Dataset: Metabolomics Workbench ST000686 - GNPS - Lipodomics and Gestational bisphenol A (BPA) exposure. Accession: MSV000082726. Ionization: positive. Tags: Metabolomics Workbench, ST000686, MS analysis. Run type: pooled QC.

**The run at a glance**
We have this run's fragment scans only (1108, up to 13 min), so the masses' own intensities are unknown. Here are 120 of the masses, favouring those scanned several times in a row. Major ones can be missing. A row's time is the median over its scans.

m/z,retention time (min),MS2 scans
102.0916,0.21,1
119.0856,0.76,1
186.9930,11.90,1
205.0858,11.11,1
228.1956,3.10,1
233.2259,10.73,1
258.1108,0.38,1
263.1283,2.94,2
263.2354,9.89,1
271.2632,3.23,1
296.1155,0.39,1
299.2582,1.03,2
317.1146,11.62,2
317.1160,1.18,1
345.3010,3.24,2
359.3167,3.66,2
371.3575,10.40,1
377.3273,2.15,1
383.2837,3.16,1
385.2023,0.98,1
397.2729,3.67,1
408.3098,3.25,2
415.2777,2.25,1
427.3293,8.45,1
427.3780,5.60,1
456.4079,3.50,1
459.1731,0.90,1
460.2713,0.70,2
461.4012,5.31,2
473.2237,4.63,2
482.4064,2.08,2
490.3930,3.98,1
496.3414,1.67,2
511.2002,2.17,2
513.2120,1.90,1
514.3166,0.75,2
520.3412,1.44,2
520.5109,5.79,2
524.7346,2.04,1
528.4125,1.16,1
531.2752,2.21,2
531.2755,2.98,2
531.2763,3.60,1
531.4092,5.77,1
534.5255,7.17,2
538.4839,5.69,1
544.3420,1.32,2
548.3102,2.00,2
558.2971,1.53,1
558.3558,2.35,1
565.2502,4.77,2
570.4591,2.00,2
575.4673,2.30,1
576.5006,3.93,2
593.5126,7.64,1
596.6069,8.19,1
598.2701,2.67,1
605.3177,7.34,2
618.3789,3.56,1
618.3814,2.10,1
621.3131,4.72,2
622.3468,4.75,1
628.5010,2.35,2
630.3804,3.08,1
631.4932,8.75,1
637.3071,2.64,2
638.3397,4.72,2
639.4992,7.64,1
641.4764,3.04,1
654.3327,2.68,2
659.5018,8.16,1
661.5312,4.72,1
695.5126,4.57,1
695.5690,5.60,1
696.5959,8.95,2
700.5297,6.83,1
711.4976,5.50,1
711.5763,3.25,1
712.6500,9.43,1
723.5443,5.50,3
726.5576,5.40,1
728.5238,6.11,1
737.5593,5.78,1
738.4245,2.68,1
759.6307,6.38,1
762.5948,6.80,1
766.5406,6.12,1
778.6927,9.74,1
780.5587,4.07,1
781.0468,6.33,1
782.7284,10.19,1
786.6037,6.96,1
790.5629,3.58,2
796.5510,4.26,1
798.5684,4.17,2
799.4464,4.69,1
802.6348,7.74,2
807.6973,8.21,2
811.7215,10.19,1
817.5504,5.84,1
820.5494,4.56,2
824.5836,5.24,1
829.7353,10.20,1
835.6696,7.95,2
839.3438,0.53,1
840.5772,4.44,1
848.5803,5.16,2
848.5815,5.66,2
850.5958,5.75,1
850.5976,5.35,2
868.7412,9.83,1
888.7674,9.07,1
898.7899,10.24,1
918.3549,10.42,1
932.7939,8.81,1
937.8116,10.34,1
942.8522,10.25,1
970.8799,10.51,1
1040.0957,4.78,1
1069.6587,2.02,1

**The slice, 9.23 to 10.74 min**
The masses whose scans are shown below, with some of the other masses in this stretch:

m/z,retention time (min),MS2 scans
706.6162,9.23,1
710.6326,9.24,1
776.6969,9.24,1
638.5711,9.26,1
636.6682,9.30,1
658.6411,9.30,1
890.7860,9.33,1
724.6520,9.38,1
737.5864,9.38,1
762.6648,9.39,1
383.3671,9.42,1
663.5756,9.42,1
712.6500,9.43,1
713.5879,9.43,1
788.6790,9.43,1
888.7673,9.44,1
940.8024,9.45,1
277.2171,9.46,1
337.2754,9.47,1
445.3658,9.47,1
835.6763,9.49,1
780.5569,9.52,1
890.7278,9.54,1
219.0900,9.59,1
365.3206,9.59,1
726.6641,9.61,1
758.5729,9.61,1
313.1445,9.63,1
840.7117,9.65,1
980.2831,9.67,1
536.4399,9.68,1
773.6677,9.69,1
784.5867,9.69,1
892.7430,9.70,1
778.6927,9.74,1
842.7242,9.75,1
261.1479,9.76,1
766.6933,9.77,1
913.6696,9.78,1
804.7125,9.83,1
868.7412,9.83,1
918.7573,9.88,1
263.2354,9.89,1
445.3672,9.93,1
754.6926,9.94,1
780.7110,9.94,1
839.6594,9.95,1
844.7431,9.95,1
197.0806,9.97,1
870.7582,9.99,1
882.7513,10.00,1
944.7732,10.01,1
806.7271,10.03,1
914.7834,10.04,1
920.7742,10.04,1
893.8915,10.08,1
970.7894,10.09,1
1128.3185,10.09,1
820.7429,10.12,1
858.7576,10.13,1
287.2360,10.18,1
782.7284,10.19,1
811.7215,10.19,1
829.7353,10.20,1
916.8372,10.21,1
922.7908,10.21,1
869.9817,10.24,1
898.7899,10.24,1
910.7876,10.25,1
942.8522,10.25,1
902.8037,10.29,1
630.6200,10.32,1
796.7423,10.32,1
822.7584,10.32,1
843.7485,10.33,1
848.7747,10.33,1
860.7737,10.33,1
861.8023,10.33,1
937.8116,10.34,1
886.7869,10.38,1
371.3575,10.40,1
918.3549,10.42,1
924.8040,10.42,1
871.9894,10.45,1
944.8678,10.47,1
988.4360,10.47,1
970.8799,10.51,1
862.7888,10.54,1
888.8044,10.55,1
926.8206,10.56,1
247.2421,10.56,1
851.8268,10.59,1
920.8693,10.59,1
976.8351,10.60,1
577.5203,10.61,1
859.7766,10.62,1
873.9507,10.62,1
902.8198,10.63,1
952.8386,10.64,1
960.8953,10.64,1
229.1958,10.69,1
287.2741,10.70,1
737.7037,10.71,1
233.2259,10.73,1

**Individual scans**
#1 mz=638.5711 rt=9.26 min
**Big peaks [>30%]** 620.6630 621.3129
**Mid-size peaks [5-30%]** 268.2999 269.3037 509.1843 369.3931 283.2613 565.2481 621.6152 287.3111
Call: Best ion formula, uncertain: C39H76NO5+. A better scan would help confirm this.

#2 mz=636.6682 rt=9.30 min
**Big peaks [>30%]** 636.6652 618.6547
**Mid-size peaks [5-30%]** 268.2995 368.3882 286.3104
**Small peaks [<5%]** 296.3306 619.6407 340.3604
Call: [M+H]+ of C42H85NO2; a weak lead is N-[(2S,3R)-3-hydroxyoctadecan-2-yl]tetracosanamide, CCCCCCCCCCCCCCCCCCCCCCCC(=O)NC(C)C(O)CCCCCCCCCCCCCCC or something close to it.
Peak assignments: 268.2995: C18H38N+; 286.3104: C18H40NO+; 368.3882: C24H50NO+; 618.6547: C42H84NO+; 636.6652: precursor

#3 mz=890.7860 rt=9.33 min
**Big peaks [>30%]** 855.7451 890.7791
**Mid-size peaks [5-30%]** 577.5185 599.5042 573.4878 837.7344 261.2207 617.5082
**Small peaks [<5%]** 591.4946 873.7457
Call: Ion C55H104NO7+, likely [M+NH4]+ of C55H100O7; structure open.
Peak assignments: 261.2207: C18H29O+; 573.4878: C37H65O4+; 577.5185: C37H69O4+; 591.4946: C37H67O5+; 617.5082: C39H69O5+; 837.7344: C55H97O5+; 855.7451: C55H99O6+; 890.7791: precursor

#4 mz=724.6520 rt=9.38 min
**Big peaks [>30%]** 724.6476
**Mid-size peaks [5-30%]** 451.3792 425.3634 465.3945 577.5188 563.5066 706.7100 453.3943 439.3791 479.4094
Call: Ion C44H86NO6+, likely [M+NH4]+ of C44H82O6; structure open. Likely class: Glycerolipids.
Peak assignments: 425.3634: C26H49O4+; 439.3791: C27H51O4+; 451.3792: C28H51O4+; 453.3943: C28H53O4+; 465.3945: C29H53O4+; 479.4094: C30H55O4+; 577.5188: C37H69O4+; 724.6476: precursor

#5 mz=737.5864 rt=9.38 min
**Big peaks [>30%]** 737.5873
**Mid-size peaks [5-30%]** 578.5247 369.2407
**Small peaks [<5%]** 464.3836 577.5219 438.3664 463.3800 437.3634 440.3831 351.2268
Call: Tentative formulas, best first: C44H82O6P+ 0.35.

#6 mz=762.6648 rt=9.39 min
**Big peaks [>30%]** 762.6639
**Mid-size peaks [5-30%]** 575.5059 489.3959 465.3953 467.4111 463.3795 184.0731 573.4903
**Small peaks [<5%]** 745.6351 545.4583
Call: The ion is best explained as C47H88NO6+.
Peak assignments: 463.3795: C29H51O4+; 465.3953: C29H53O4+; 467.4111: C29H55O4+; 489.3959: C31H53O4+; 545.4583: C35H61O4+; 573.4903: C37H65O4+; 575.5059: C37H67O4+; 745.6351: C47H85O6+; 762.6639: precursor

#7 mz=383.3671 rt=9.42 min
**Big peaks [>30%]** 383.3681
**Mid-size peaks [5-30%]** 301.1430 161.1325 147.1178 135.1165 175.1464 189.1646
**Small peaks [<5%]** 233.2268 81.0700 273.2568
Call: Low-mass fragments fit 161.1325 C12H17+, 135.1165 C10H15+, 81.0700 C6H9+.

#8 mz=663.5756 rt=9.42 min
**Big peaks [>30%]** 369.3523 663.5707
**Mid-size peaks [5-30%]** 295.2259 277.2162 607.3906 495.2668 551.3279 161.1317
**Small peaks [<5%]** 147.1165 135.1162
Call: Ion C45H75O3+, likely [M+H]+ of C45H74O3; structure open. Likely class: Steroids and steroid derivatives.
Peak assignments: 147.1165: C11H15+; 161.1317: C12H17+; 277.2162: C18H29O2+; 295.2259: C18H31O3+; 369.3523: C27H45+; 663.5707: precursor
Chance of each structure for C45H74O3 [M+H]+: CCCCCc1oc(CCCCCCC(=O)OC2CCC3(C)C(=CCC4C3CCC3(C)C(C(C)CCCC(C)C)CCC43)C2)c(C)c1C 14%; other 86%

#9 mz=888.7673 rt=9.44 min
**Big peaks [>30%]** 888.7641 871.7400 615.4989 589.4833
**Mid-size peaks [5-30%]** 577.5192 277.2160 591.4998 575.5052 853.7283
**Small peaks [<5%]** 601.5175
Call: Ion C55H102NO7+, likely [M+NH4]+ of C55H98O7; structure open. Likely class: Glycerolipids.
Peak assignments: 277.2160: C18H29O2+; 575.5052: C37H67O4+; 577.5192: C37H69O4+; 589.4833: C37H65O5+; 591.4998: C37H67O5+; 601.5175: C39H69O4+; 615.4989: C39H67O5+; 853.7283: C55H97O6+; 871.7400: C55H99O7+; 888.7641: precursor

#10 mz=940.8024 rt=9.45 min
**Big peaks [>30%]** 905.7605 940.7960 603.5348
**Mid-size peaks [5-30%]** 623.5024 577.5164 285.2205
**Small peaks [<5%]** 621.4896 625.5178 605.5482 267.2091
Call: Best ion formula, uncertain: C59H106NO7+.
Peak assignments: 285.2205: C20H29O+; 577.5164: C37H69O4+; 603.5348: C39H71O4+; 623.5024: C41H67O4+; 625.5178: C41H69O4+; 905.7605: C59H101O6+; 940.7960: precursor

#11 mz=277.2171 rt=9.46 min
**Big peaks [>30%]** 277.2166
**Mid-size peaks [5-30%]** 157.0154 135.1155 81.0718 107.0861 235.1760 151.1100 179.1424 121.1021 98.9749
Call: Ion formula C18H29O2+; adduct and structure open.

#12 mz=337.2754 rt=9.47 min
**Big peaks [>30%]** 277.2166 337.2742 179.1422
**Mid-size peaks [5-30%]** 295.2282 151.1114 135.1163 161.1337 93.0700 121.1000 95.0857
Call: Probably FA 21:3;O, C21H36O3, as [M+H]+.
Peak assignments: 93.0700: C7H9+; 95.0857: C7H11+; 121.1000: C9H13+; 135.1163: C10H15+; 151.1114: C10H15O+; 179.1422: C12H19O+; 277.2166: C18H29O2+; 295.2282: C18H31O3+; 337.2742: precursor

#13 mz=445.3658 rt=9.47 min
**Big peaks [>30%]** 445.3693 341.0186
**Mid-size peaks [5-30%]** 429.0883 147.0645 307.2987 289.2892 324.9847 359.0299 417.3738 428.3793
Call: Likely siloxane background ion.

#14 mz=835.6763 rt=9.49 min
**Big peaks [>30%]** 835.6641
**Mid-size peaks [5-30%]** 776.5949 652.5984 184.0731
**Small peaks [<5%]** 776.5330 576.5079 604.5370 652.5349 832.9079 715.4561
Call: Probably SM 42:2;O2, C47H93N2O6P, as [M+Na]+.
Peak assignments: 776.5949: C44H84NNaO6P+; 835.6641: precursor

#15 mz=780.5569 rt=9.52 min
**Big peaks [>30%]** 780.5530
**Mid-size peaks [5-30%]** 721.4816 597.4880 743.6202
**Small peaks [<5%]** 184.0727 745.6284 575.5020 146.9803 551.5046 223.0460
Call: Tentatively the lipid PC 36:5 (C44H78NO8P, [M+H]+). A better scan would help confirm this.
Peak assignments: 184.0727: C5H15NO4P+; 575.5020: C37H67O4+; 721.4816: C41H70O8P+; 780.5530: precursor

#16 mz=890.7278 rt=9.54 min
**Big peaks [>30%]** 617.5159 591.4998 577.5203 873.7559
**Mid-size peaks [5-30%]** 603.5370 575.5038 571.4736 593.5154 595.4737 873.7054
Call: Ion formula C57H96NO6+; adduct and structure open. Likely class: Glycerolipids.
Peak assignments: 575.5038: C37H67O4+; 595.4737: C39H63O4+

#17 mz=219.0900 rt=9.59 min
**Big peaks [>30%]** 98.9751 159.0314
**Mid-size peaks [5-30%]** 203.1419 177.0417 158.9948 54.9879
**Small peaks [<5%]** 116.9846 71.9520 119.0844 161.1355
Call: Likely metal adduct ion.

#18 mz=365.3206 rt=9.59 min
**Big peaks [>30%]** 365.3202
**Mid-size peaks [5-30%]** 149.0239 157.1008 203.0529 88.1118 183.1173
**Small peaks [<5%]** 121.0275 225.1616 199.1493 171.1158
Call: Ion formula C27H41+; adduct and structure open. A better scan would help confirm this.

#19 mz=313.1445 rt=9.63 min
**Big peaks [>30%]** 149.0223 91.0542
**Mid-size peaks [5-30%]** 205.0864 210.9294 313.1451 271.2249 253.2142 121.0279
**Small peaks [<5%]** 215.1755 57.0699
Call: [M+H]+ of C19H20O4; probably Benzyl butyl phthalate, CCCCOC(=O)c1ccccc1C(=O)OCc1ccccc1 or a near isomer.
Peak assignments: 57.0699: C4H9+; 91.0542: C7H7+; 121.0279: C7H5O2+; 149.0223: C8H5O3+; 205.0864: C12H13O3+; 313.1451: precursor

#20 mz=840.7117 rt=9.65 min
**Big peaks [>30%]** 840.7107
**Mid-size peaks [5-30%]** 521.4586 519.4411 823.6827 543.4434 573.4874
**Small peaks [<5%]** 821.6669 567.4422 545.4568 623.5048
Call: Ion formula C53H94NO6+; adduct and structure open. Likely class: Glycerolipids.
Peak assignments: 519.4411: C33H59O4+; 543.4434: C35H59O4+; 545.4568: C35H61O4+; 567.4422: C37H59O4+; 573.4874: C37H65O4+; 623.5048: C41H67O4+; 823.6827: C53H91O6+; 840.7107: precursor

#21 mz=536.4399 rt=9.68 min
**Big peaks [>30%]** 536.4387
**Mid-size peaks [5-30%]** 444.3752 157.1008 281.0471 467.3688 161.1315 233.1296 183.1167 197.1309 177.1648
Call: Low-mass fragments fit 157.1008 C12H13+.

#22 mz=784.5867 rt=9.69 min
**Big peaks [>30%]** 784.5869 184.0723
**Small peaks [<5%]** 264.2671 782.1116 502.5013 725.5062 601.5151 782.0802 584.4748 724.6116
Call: Ion C44H83NO8P+, likely [M+H]+ of C44H82NO8P; structure open.
Peak assignments: 184.0723: C5H15NO4P+; 264.2671: C18H34N+; 601.5151: C39H69O4+; 725.5062: C41H74O8P+; 784.5869: precursor

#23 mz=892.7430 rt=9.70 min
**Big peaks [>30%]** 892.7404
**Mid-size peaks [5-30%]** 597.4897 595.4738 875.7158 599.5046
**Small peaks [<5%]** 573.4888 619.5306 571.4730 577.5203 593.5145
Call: Ion formula C57H98NO6+; adduct and structure open. Likely class: Glycerolipids.
Peak assignments: 571.4730: C37H63O4+; 573.4888: C37H65O4+; 593.5145: C37H69O5+; 595.4738: C39H63O4+; 597.4897: C39H65O4+; 619.5306: C39H71O5+; 875.7158: C57H95O6+; 892.7404: precursor

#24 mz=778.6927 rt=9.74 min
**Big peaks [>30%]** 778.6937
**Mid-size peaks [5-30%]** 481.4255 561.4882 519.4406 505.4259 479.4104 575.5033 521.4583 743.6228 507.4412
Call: Level 3: TG 45:2 | C48H88O6 | [M+NH4]+. Only the total of carbons and double bonds is known.
Peak assignments: 479.4104: C30H55O4+; 481.4255: C30H57O4+; 505.4259: C32H57O4+; 507.4412: C32H59O4+; 519.4406: C33H59O4+; 521.4583: C33H61O4+; 561.4882: C36H65O4+; 575.5033: C37H67O4+; 778.6937: precursor

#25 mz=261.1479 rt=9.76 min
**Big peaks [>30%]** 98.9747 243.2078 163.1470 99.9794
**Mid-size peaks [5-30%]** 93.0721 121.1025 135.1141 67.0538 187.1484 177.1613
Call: Best ion formula, uncertain: C16H21O3+. This spectrum alone may not be enough to confirm it.

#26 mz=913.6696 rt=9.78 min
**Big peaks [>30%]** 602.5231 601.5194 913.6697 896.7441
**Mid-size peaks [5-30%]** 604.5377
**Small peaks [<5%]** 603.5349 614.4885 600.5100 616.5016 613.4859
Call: Best ion formula, uncertain: C57H94KO6+.
Peak assignments: 601.5194: C39H69O4+; 602.5231: C39H70O4+•; 603.5349: C39H71O4+; 913.6697: precursor

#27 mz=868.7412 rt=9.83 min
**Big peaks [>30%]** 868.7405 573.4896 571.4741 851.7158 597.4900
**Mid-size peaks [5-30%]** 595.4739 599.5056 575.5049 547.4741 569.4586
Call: Ion formula C55H98NO6+; adduct and structure open. Likely class: Glycerolipids.
Peak assignments: 569.4586: C37H61O4+; 571.4741: C37H63O4+; 573.4896: C37H65O4+; 595.4739: C39H63O4+; 597.4900: C39H65O4+; 599.5056: C39H67O4+; 851.7158: C55H95O6+; 868.7405: precursor

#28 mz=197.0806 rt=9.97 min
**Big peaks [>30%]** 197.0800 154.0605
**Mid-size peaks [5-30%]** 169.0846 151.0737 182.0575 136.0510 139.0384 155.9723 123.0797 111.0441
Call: Best ion formula, uncertain: C10H13O4+. This spectrum alone may not be enough to confirm it.

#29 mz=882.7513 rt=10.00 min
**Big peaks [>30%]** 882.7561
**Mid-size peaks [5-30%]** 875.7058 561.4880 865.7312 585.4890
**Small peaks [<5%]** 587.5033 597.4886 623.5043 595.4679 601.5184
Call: Ion formula C56H100NO6+; adduct and structure open.
Peak assignments: 561.4880: C36H65O4+; 585.4890: C38H65O4+; 587.5033: C38H67O4+; 595.4679: C39H63O4+; 597.4886: C39H65O4+; 601.5184: C39H69O4+; 623.5043: C41H67O4+; 865.7312: C56H97O6+; 882.7561: precursor

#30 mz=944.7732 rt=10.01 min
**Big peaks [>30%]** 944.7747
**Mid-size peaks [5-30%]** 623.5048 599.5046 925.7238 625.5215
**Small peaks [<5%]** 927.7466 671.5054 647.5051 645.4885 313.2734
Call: Ion formula C61H102NO6+; adduct and structure open. Likely class: Glycerolipids.
Peak assignments: 313.2734: C19H37O3+; 645.4885: C43H65O4+; 647.5051: C43H67O4+; 671.5054: C45H67O4+; 927.7466: C61H99O6+; 944.7747: precursor

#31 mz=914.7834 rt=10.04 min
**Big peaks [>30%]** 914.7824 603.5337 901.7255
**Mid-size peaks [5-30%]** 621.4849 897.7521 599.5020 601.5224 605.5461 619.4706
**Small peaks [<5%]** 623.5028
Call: Best ion formula, uncertain: C57H104NO7+.
Peak assignments: 599.5020: C39H67O4+; 603.5337: C39H71O4+; 605.5461: C39H73O4+; 897.7521: C57H101O7+; 914.7824: precursor

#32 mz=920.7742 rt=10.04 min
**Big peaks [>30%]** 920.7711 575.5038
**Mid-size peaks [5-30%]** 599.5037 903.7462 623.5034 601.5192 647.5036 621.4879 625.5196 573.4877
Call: triacylglycerol; TG 56:8; C59H98O6; [M+NH4]+.
Peak assignments: 573.4877: C37H65O4+; 575.5038: C37H67O4+; 599.5037: C39H67O4+; 601.5192: C39H69O4+; 621.4879: C41H65O4+; 623.5034: C41H67O4+; 625.5196: C41H69O4+; 647.5036: C43H67O4+; 903.7462: C59H99O6+; 920.7711: precursor

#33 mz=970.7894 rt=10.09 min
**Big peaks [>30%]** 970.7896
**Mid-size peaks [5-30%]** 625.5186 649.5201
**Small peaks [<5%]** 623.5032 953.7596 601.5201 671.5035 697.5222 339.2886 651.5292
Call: Level 3: TG 60:11 | C63H100O6 | [M+NH4]+. Sum composition; the individual chains are not resolved.
Peak assignments: 339.2886: C21H39O3+; 601.5201: C39H69O4+; 623.5032: C41H67O4+; 625.5186: C41H69O4+; 649.5201: C43H69O4+; 651.5292: C43H71O4+; 671.5035: C45H67O4+; 697.5222: C47H69O4+; 953.7596: C63H101O6+; 970.7896: precursor

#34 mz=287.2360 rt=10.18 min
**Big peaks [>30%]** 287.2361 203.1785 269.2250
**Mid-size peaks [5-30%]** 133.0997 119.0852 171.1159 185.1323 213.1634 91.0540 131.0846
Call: Ion formula C20H31O+; adduct and structure open. May be an in-source fragment.
Peak assignments: 91.0540: C7H7+; 119.0852: C9H11+; 131.0846: C10H11+; 171.1159: C13H15+; 185.1323: C14H17+; 203.1785: C15H23+; 213.1634: C16H21+; 269.2250: C20H29+; 287.2361: precursor

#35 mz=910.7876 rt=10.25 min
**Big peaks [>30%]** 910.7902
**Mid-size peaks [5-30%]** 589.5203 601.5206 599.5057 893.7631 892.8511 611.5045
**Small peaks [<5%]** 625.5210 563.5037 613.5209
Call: Ion formula C58H104NO6+; adduct and structure open. Likely class: Glycerolipids.
Peak assignments: 563.5037: C36H67O4+; 599.5057: C39H67O4+; 601.5206: C39H69O4+; 611.5045: C40H67O4+; 613.5209: C40H69O4+; 625.5210: C41H69O4+; 893.7631: C58H101O6+; 910.7902: precursor

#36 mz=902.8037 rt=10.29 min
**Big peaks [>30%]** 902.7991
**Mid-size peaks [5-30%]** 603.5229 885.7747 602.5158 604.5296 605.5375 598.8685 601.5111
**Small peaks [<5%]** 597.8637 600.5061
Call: Neutral losses: NH3 to 885.7747.

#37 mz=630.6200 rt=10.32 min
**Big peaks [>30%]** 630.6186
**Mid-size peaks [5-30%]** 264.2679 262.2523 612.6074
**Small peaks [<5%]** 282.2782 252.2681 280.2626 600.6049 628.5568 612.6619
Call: Cer 42:2;O2, C42H81NO3, [M+H-H2O]+; ceramide by its class-specific fragments. Sum composition; the individual chains are not resolved.
Peak assignments: 252.2681: C17H34N+; 262.2523: C18H32N+; 264.2679: C18H34N+; 280.2626: C18H34NO+; 282.2782: C18H36NO+; 600.6049: C41H78NO+; 612.6074: C42H78NO+; 630.6186: precursor

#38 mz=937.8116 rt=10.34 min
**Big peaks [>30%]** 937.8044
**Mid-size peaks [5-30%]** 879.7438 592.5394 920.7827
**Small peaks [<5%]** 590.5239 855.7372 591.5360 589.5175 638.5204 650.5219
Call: Best ion formula, uncertain: C60H106NO6+.

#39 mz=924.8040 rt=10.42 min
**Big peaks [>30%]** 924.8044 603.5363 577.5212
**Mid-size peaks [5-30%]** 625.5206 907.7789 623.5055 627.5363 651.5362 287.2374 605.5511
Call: Ion formula C59H106NO6+; adduct and structure open. Likely class: Glycerolipids.
Peak assignments: 287.2374: C20H31O+; 605.5511: C39H73O4+; 623.5055: C41H67O4+; 625.5206: C41H69O4+; 627.5363: C41H71O4+; 651.5362: C43H71O4+; 907.7789: C59H103O6+; 924.8044: precursor

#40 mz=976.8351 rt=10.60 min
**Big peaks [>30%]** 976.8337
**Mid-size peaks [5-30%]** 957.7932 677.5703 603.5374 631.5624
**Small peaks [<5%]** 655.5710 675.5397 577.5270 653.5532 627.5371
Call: Best ion formula, uncertain: C63H110NO6+.
Peak assignments: 631.5624: C41H75O4+; 653.5532: C43H73O4+; 675.5397: C41H73NO6+•; 677.5703: C42H77O6+; 976.8337: precursor

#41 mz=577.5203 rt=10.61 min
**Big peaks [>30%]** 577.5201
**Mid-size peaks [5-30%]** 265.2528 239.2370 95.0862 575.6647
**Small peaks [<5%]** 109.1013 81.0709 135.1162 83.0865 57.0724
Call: Ion formula C37H69O4+; adduct and structure open. Likely class: Glycerolipids.
Peak assignments: 83.0865: C6H11+; 95.0862: C7H11+; 109.1013: C8H13+; 135.1162: C10H15+; 239.2370: C16H31O+; 265.2528: C18H33O+; 577.5201: precursor

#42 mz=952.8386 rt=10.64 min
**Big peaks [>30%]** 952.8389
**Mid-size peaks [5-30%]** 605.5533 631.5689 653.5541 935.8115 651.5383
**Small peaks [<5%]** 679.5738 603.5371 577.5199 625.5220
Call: Precursor ion composition C61H110NO6+; no structure assigned.
Peak assignments: 577.5199: C37H69O4+; 625.5220: C41H69O4+; 651.5383: C39H73NO6+•; 679.5738: C41H77NO6+•; 952.8389: precursor

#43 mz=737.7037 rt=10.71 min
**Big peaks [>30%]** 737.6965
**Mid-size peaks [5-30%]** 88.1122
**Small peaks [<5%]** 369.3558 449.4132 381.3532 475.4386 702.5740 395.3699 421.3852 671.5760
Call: Low-mass fragments fit 88.1122 C5H14N+.

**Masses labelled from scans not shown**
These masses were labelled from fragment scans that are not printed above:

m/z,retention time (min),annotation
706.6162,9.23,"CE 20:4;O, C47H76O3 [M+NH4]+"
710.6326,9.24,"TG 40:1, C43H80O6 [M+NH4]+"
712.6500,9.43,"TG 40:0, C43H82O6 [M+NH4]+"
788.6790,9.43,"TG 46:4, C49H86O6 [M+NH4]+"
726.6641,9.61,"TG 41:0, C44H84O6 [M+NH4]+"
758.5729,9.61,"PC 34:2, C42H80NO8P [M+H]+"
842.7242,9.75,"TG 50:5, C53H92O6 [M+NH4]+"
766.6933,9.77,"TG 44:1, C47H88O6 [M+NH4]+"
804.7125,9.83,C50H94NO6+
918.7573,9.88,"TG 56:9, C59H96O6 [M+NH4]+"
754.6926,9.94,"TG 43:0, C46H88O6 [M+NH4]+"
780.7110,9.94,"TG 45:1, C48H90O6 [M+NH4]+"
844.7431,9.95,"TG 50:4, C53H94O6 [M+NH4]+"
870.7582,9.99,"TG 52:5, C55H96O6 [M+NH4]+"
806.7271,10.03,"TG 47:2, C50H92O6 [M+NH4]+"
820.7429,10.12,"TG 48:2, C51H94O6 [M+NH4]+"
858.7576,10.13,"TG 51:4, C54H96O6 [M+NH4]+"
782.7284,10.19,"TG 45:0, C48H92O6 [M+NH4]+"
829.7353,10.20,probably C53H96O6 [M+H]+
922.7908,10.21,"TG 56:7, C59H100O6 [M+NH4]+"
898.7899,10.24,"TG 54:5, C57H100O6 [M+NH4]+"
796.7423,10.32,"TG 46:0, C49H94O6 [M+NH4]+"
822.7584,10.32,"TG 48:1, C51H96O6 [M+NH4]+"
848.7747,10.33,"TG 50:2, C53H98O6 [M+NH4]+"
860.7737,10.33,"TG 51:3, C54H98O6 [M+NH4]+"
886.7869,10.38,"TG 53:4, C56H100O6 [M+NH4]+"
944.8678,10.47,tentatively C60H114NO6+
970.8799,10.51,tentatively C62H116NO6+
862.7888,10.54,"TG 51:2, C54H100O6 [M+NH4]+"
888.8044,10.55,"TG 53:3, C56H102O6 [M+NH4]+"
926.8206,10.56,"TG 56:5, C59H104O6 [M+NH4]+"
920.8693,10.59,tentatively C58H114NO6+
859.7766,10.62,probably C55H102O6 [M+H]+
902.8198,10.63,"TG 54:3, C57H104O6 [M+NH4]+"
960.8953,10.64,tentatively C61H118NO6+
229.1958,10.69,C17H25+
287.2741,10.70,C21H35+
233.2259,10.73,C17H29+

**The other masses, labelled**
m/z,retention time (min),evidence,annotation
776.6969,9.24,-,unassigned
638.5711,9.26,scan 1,tentatively C39H76NO5+
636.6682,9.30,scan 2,"tentatively N-[(2S,3R)-3-hydroxyoctadecan-2-yl]tetracosanamide or an isomer, C42H85NO2 [M+H]+"
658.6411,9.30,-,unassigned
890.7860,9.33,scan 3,probably C55H100O7 [M+NH4]+
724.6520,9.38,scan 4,probably C44H82O6 [M+NH4]+
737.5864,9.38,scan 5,unassigned
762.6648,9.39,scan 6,C47H88NO6+
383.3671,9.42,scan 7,unassigned
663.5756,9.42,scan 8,probably C45H74O3 [M+H]+
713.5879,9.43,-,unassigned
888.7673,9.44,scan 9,probably C55H98O7 [M+NH4]+
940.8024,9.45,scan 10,tentatively C59H106NO7+
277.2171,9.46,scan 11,probably C18H29O2+
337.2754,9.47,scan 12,"likely FA 21:3;O, C21H36O3 [M+H]+"
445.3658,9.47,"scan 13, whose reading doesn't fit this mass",unassigned
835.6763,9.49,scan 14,"likely SM 42:2;O2, C47H93N2O6P [M+Na]+"
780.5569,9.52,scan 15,"tentatively PC 36:5, C44H78NO8P [M+H]+"
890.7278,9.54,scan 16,C57H96NO6+
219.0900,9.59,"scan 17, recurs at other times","probably a metal adduct ion (perhaps background, or a peak's tail)"
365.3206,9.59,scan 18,probably C27H41+
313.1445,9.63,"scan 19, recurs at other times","likely Benzyl butyl phthalate or an isomer, C19H20O4 [M+H]+, usually a lab contaminant (perhaps background, or a peak's tail)"
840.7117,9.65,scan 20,C53H94NO6+
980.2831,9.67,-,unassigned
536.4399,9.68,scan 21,unassigned
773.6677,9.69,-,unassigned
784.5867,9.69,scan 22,probably C44H82NO8P [M+H]+
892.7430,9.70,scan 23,C57H98NO6+
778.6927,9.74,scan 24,"TG 45:2, C48H88O6 [M+NH4]+"
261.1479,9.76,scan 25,tentatively C16H21O3+
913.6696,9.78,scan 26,tentatively C57H94KO6+
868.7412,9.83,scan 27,C55H98NO6+
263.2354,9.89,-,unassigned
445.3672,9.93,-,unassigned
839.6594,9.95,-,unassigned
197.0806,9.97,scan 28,tentatively C10H13O4+
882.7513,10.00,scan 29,C56H100NO6+
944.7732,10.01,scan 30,C61H102NO6+
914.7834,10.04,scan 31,tentatively C57H104NO7+
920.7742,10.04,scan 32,"TG 56:8, C59H98O6 [M+NH4]+"
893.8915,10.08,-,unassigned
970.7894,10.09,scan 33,"TG 60:11, C63H100O6 [M+NH4]+"
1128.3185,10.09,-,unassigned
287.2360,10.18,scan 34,C20H31O+
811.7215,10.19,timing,probably [M+H-H2O]+ of the molecule that gives 829.7353 (C53H96O6)
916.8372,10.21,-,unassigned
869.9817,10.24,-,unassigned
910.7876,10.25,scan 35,C58H104NO6+
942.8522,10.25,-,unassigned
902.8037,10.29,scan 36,unassigned
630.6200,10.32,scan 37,"Cer 42:2;O2, C42H81NO3 [M+H-H2O]+"
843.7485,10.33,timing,probably [M+H]+ of the molecule that gives 860.7737 (TG 51:3)
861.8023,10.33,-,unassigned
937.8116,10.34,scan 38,perhaps an isotope peak of C60H106NO6+
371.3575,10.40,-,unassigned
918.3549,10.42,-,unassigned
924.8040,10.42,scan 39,C59H106NO6+
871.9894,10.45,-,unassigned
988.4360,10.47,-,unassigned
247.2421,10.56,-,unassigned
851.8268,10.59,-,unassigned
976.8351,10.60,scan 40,tentatively C63H110NO6+
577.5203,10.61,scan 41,C37H69O4+
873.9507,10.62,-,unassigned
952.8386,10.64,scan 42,C61H110NO6+
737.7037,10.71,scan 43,unassigned

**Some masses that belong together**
- At 10.20 min, 2 masses probably come from one molecule, C53H96O6: 829.7353 [M+H]+ and 811.7215 [M+H-H2O]+.
- At 10.33 min, 2 masses probably come from one molecule, TG 51:3 (C54H98O6): 860.7737 [M+NH4]+ and 843.7485 [M+H]+.